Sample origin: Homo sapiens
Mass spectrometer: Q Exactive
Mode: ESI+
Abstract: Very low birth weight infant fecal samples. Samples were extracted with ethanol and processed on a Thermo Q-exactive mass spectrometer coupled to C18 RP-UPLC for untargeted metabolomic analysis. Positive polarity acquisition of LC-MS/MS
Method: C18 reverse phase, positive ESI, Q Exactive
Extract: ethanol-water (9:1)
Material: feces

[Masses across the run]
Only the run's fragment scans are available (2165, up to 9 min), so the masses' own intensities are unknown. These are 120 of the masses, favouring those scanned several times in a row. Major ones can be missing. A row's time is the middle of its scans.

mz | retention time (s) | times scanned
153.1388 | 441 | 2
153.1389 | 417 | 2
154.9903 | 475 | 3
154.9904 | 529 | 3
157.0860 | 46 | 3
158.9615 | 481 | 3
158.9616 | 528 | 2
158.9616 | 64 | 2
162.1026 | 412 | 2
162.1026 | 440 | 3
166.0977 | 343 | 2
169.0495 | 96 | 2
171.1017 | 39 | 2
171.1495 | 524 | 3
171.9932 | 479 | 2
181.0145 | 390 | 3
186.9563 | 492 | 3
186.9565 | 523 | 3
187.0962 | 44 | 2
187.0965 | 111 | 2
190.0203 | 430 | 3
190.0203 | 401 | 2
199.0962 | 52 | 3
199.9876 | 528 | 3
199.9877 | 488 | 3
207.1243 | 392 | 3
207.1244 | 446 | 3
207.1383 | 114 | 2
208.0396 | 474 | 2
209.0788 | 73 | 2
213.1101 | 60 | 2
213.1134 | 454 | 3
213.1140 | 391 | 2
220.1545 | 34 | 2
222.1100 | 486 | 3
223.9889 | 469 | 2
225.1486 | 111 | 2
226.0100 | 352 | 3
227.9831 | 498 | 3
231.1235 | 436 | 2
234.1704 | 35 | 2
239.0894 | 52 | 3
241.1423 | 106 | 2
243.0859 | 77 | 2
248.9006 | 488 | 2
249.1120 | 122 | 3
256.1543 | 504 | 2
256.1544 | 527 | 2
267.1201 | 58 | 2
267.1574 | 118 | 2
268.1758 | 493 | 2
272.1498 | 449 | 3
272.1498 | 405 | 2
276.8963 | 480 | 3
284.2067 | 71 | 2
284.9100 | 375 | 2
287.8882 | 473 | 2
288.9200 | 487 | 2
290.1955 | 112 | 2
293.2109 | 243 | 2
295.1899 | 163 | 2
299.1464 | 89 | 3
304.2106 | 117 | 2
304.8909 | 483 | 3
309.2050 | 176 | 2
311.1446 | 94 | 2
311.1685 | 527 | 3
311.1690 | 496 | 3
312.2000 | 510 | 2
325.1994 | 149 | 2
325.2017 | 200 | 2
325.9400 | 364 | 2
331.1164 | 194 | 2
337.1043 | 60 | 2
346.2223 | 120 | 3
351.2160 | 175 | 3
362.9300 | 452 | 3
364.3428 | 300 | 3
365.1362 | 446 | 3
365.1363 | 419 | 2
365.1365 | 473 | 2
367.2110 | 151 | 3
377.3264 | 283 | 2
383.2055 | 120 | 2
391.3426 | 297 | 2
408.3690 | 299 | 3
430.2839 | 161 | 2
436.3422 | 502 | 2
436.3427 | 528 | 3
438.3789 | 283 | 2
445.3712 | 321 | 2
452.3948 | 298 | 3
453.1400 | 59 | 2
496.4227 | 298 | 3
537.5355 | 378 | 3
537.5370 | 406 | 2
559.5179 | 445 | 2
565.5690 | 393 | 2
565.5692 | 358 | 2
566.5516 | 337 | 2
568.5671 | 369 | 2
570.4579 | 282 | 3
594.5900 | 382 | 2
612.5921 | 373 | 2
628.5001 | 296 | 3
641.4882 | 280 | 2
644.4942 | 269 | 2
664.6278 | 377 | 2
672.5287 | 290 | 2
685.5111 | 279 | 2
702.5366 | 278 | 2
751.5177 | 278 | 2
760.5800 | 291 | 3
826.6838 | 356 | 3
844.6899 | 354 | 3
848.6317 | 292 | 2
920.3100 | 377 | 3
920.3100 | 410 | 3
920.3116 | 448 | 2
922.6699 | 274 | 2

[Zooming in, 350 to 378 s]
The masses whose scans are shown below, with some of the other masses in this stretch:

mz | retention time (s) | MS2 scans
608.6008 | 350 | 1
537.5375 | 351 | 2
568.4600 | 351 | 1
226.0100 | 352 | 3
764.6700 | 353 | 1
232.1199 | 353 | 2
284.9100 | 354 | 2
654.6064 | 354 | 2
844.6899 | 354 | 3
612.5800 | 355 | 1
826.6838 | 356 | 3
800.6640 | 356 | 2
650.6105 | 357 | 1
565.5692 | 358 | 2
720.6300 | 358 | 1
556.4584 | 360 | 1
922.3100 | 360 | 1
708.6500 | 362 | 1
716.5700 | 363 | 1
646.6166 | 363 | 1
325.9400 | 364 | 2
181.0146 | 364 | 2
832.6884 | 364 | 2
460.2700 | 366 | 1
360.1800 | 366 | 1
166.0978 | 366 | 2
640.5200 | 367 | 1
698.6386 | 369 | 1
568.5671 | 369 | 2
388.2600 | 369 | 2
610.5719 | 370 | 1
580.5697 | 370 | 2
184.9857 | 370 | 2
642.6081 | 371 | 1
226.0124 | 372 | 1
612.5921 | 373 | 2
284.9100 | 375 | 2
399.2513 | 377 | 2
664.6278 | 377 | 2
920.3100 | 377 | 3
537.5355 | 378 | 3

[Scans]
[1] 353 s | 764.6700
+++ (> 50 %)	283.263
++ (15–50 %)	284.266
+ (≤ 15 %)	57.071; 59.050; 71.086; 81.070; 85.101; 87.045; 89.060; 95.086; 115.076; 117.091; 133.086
By mass alone: 89.060 C4H9O2+, 71.086 C5H11+, 59.050 C3H7O+, 57.071 C4H9+. Formula: undetermined. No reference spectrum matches.

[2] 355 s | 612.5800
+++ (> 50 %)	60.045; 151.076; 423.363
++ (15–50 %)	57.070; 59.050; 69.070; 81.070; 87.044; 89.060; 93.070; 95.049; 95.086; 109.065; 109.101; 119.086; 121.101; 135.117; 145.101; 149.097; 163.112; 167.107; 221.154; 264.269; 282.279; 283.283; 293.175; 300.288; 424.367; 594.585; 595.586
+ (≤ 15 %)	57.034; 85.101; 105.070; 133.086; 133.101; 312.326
By mass alone: 145.101 C11H13+, 135.117 C10H15+, 133.101 C10H13+, 121.101 C9H13+, 119.086 C9H11+, 109.101 C8H13+, 105.070 C8H9+, 95.086 C7H11+, 93.070 C7H9+, 89.060 C4H9O2+, 87.044 C4H7O2+, 85.101 C6H13+, 81.070 C6H9+, 69.070 C5H9+, 60.045 C2H6NO+, 59.050 C3H7O+, 57.070 C4H9+, 57.034 C3H5O+. Possible markers: 89.060 (polyethylene glycol unit). Formula: undetermined. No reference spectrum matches.

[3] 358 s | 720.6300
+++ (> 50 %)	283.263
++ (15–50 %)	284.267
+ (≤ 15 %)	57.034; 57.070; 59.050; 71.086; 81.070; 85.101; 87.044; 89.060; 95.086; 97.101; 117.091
Best ion formula, uncertain: C41H86NO8+. This scan alone may not settle the call.
Candidates for C41H82O8 [M+NH4]+, with the chance of each:
- CCCCCCCCCCCCCCCC(=O)OCCOCCOCCOCCOCCOCCOCCCCCCCCCCCCC: 0.28
- none of these: 0.72
Peak formulas, by exact mass:
- 57.070 C4H9+
- 59.050 C3H7O+
- 71.086 C5H11+
- 81.070 C6H9+
- 117.091 C6H13O2+
- 283.263 C18H35O2+

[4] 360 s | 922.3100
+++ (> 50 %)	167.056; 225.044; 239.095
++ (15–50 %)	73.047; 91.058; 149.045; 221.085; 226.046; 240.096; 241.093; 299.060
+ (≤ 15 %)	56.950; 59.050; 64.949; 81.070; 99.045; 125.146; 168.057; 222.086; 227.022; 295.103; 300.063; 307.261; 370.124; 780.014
Reads as siloxane background ion.

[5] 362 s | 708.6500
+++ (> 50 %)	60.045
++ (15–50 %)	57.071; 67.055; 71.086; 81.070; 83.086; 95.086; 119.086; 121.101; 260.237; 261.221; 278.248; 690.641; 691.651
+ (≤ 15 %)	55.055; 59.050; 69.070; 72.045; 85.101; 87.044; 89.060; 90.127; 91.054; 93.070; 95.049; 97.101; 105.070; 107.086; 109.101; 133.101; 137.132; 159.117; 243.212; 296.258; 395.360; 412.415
Likely the lipid Cer 44:2;O4 (C44H85NO5, [M+H]+).
Peak formulas, by exact mass:
- 55.055 C4H7+
- 57.071 C4H9+
- 59.050 C3H7O+
- 60.045 C2H6NO+
- 67.055 C5H7+
- 69.070 C5H9+
- 71.086 C5H11+
- 72.045 C3H6NO+
- 81.070 C6H9+
- 83.086 C6H11+
- 85.101 C6H13+
- 87.044 C4H7O2+
- 91.054 C7H7+
- 93.070 C7H9+
- 95.049 C6H7O+
- 95.086 C7H11+
- 97.101 C7H13+
- 105.070 C8H9+
- 107.086 C8H11+
- 109.101 C8H13+
- 119.086 C9H11+
- 121.101 C9H13+
- 133.101 C10H13+
- 137.132 C10H17+
- 159.117 C12H15+
- 243.212 C18H27+
- 260.237 C18H30N+
- 261.221 C18H29O+
- 278.248 C18H32NO+
- 296.258 C18H34NO2+
- 412.415 C26H54NO2+
- 690.641 C44H84NO4+

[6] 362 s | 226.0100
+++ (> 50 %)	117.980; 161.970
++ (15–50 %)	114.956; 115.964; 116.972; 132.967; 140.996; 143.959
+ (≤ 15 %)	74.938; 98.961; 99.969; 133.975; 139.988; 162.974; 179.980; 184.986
Reads as inorganic or metal-containing ion.

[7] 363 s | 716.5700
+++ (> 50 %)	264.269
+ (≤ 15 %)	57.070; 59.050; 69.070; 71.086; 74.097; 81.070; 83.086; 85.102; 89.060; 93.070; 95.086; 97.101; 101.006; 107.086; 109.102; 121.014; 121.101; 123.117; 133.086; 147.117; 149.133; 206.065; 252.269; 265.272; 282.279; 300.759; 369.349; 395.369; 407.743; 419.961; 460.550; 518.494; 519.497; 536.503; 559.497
A weak lead: HexCer 34:1;O3, C40H77NO9, [M+H]+.
Peak formulas, by exact mass:
- 57.070 C4H9+
- 59.050 C3H7O+
- 69.070 C5H9+
- 81.070 C6H9+
- 95.086 C7H11+
- 109.102 C8H13+
- 252.269 C17H34N+
- 264.269 C18H34N+
- 518.494 C34H64NO2+
- 536.503 C34H66NO3+

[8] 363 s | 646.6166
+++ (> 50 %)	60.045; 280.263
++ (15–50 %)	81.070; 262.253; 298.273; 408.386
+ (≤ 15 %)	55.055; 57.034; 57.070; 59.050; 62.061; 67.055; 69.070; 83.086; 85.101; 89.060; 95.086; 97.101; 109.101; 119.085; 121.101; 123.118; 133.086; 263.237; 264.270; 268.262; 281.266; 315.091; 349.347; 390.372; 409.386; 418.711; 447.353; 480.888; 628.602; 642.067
A weak lead: Cer 42:2;O3, C42H81NO4, [M+H-H2O]+.
Peak formulas, by exact mass:
- 57.070 C4H9+
- 59.050 C3H7O+
- 60.045 C2H6NO+
- 67.055 C5H7+
- 69.070 C5H9+
- 81.070 C6H9+
- 83.086 C6H11+
- 95.086 C7H11+
- 97.101 C7H13+
- 109.101 C8H13+
- 121.101 C9H13+
- 123.118 C9H15+
- 262.253 C18H32N+
- 263.237 C18H31O+
- 264.270 C18H34N+
- 280.263 C18H34NO+
- 298.273 C18H36NO2+
- 390.372 C26H48NO+
- 408.386 C26H50NO2+

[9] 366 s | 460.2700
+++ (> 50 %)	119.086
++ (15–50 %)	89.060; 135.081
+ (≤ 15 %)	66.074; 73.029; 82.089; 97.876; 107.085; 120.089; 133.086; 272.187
Formula candidates: C26H38NO6+ 0.51. Under C26H38NO6+: assigned ions: 272.187 C14H26NO4+, 135.081 C9H11O+, 119.086 C9H11+, 107.085 C8H11+, 73.029 C3H5O2+. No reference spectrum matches.

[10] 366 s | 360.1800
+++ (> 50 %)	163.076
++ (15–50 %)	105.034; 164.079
[M+NH4]+ of C20H22O5; best candidate, uncertain: Di(propylene glycol) dibenzoate, CC(COCC(C)OC(=O)c1ccccc1)OC(=O)c1ccccc1.
Candidates for C20H22O5 [M+NH4]+, with the chance of each:
- Di(propylene glycol) dibenzoate, CC(COCC(C)OC(=O)c1ccccc1)OC(=O)c1ccccc1: 0.63
- 2-(2-benzoyloxypropoxy)propyl benzoate, CC(COC(=O)c1ccccc1)OCC(C)OC(=O)c1ccccc1: 0.14
- 2-(1-benzoyloxypropan-2-yloxy)propyl benzoate, CC(COC(=O)c1ccccc1)OC(C)COC(=O)c1ccccc1: 0.06
- 3-(3-benzoyloxypropoxy)propyl benzoate, O=C(OCCCOCCCOC(=O)c1ccccc1)c1ccccc1: 0.04
- none of these: 0.13
Peak formulas, by exact mass:
- 105.034 C7H5O+
- 163.076 C10H11O2+

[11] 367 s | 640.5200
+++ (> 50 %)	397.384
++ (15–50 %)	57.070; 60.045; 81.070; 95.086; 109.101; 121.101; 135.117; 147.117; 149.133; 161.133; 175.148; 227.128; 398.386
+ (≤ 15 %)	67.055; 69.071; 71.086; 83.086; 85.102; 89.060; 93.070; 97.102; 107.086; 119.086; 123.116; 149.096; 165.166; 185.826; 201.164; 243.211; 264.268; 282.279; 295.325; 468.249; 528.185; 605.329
Best ion formula, uncertain: C37H70NO7+. This scan alone may not settle the call.
Peak formulas, by exact mass:
- 57.070 C4H9+
- 67.055 C5H7+
- 69.071 C5H9+
- 71.086 C5H11+
- 81.070 C6H9+
- 83.086 C6H11+
- 85.102 C6H13+
- 93.070 C7H9+
- 95.086 C7H11+
- 97.102 C7H13+
- 107.086 C8H11+
- 109.101 C8H13+
- 119.086 C9H11+
- 121.101 C9H13+
- 123.116 C9H15+
- 135.117 C10H15+
- 147.117 C11H15+
- 149.096 C10H13O+
- 149.133 C11H17+
- 161.133 C12H17+
- 175.148 C13H19+
- 201.164 C15H21+
- 227.128 C12H19O4+
- 243.211 C18H27+
- 264.268 C18H34N+
- 282.279 C18H36NO+

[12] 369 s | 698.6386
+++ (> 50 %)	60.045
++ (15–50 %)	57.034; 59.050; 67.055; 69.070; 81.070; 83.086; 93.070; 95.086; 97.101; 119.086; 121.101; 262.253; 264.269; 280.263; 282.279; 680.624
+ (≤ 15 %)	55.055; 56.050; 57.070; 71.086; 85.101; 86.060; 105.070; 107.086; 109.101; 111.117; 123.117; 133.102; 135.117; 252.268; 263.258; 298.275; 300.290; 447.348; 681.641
By mass alone: 135.117 C10H15+, 133.102 C10H13+, 123.117 C9H15+, 121.101 C9H13+, 119.086 C9H11+, 111.117 C8H15+, 109.101 C8H13+, 107.086 C8H11+, 105.070 C8H9+, 97.101 C7H13+, 95.086 C7H11+, 93.070 C7H9+, 86.060 C4H8NO+, 85.101 C6H13+, 83.086 C6H11+, 81.070 C6H9+, 71.086 C5H11+, 69.070 C5H9+, 67.055 C5H7+, 60.045 C2H6NO+, 59.050 C3H7O+, 57.070 C4H9+, 57.034 C3H5O+, 56.050 C3H6N+, 55.055 C4H7+. Formula: undetermined. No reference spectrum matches.

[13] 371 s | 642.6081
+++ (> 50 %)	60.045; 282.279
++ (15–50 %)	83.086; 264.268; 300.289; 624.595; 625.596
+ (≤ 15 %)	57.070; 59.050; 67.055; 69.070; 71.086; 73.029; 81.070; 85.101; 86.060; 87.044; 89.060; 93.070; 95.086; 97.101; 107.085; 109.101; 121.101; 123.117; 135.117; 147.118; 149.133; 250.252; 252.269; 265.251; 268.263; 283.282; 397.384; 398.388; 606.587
Best ion formula, uncertain: C39H80NO5+. This scan alone may not settle the call.
Peak formulas, by exact mass:
- 57.070 C4H9+
- 59.050 C3H7O+
- 60.045 C2H6NO+
- 67.055 C5H7+
- 69.070 C5H9+
- 71.086 C5H11+
- 73.029 C3H5O2+
- 81.070 C6H9+
- 83.086 C6H11+
- 85.101 C6H13+
- 86.060 C4H8NO+
- 87.044 C4H7O2+
- 93.070 C7H9+
- 95.086 C7H11+
- 97.101 C7H13+
- 109.101 C8H13+
- 121.101 C9H13+
- 135.117 C10H15+
- 252.269 C17H34N+
- 264.268 C18H34N+
- 268.263 C17H34NO+
- 282.279 C18H36NO+
- 300.289 C18H38NO2+
- 624.595 C39H78NO4+

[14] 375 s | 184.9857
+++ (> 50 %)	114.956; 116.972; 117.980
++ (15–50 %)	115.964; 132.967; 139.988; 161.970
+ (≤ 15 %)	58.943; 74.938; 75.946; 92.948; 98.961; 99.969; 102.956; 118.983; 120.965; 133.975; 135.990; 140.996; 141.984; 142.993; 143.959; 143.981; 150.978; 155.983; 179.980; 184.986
Reads as inorganic or metal-containing ion.

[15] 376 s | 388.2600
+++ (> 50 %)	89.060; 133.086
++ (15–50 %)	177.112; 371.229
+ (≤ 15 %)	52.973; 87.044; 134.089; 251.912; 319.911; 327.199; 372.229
By mass alone: 89.060 C4H9O2+. Possible markers: 89.060 (polyethylene glycol unit). Formula candidates: C20H39NO4P+ 0.14. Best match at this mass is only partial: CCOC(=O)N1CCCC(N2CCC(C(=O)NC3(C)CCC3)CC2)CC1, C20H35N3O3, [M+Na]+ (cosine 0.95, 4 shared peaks).

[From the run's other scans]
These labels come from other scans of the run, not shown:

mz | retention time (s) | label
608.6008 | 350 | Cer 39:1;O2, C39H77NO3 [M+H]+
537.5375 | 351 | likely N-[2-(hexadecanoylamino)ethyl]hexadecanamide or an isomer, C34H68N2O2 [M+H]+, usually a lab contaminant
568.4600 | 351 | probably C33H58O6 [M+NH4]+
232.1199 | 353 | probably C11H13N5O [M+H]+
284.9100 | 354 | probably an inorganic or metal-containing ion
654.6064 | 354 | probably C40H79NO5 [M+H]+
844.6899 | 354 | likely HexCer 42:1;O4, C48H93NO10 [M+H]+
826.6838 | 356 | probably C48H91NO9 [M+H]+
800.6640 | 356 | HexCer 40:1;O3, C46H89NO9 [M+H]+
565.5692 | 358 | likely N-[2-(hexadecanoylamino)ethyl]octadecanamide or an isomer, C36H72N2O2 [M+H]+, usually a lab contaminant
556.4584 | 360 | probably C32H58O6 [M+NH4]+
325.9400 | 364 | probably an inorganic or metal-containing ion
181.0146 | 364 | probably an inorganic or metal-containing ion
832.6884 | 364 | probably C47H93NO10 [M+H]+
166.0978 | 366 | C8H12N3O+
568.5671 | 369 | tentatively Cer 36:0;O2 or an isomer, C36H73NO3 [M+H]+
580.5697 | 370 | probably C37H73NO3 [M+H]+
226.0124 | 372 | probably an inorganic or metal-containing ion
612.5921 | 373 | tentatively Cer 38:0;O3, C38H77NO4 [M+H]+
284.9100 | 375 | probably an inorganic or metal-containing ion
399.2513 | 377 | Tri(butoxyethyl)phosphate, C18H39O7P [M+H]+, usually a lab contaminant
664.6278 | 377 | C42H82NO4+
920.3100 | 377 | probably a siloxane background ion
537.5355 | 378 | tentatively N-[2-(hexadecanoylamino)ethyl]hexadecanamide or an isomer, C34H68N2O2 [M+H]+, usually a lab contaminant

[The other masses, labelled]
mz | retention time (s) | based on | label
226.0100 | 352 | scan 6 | probably an inorganic or metal-containing ion
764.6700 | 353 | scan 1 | no label
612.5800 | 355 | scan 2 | no label
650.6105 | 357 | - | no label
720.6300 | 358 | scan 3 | tentatively C41H86NO8+
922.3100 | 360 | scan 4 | probably a siloxane background ion
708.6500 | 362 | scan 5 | likely Cer 44:2;O4, C44H85NO5 [M+H]+
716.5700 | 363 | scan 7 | tentatively HexCer 34:1;O3, C40H77NO9 [M+H]+
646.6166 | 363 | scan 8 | tentatively Cer 42:2;O3, C42H81NO4 [M+H-H2O]+
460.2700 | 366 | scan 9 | no label
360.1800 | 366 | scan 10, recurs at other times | tentatively Di(propylene glycol) dibenzoate, C20H22O5 [M+NH4]+, usually a lab contaminant (perhaps background, or a peak's tail)
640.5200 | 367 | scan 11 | tentatively C37H70NO7+
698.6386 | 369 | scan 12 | no label
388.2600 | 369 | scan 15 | no label
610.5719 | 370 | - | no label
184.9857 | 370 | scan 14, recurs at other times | probably an inorganic or metal-containing ion (perhaps background, or a peak's tail)
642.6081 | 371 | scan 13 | tentatively C39H80NO5+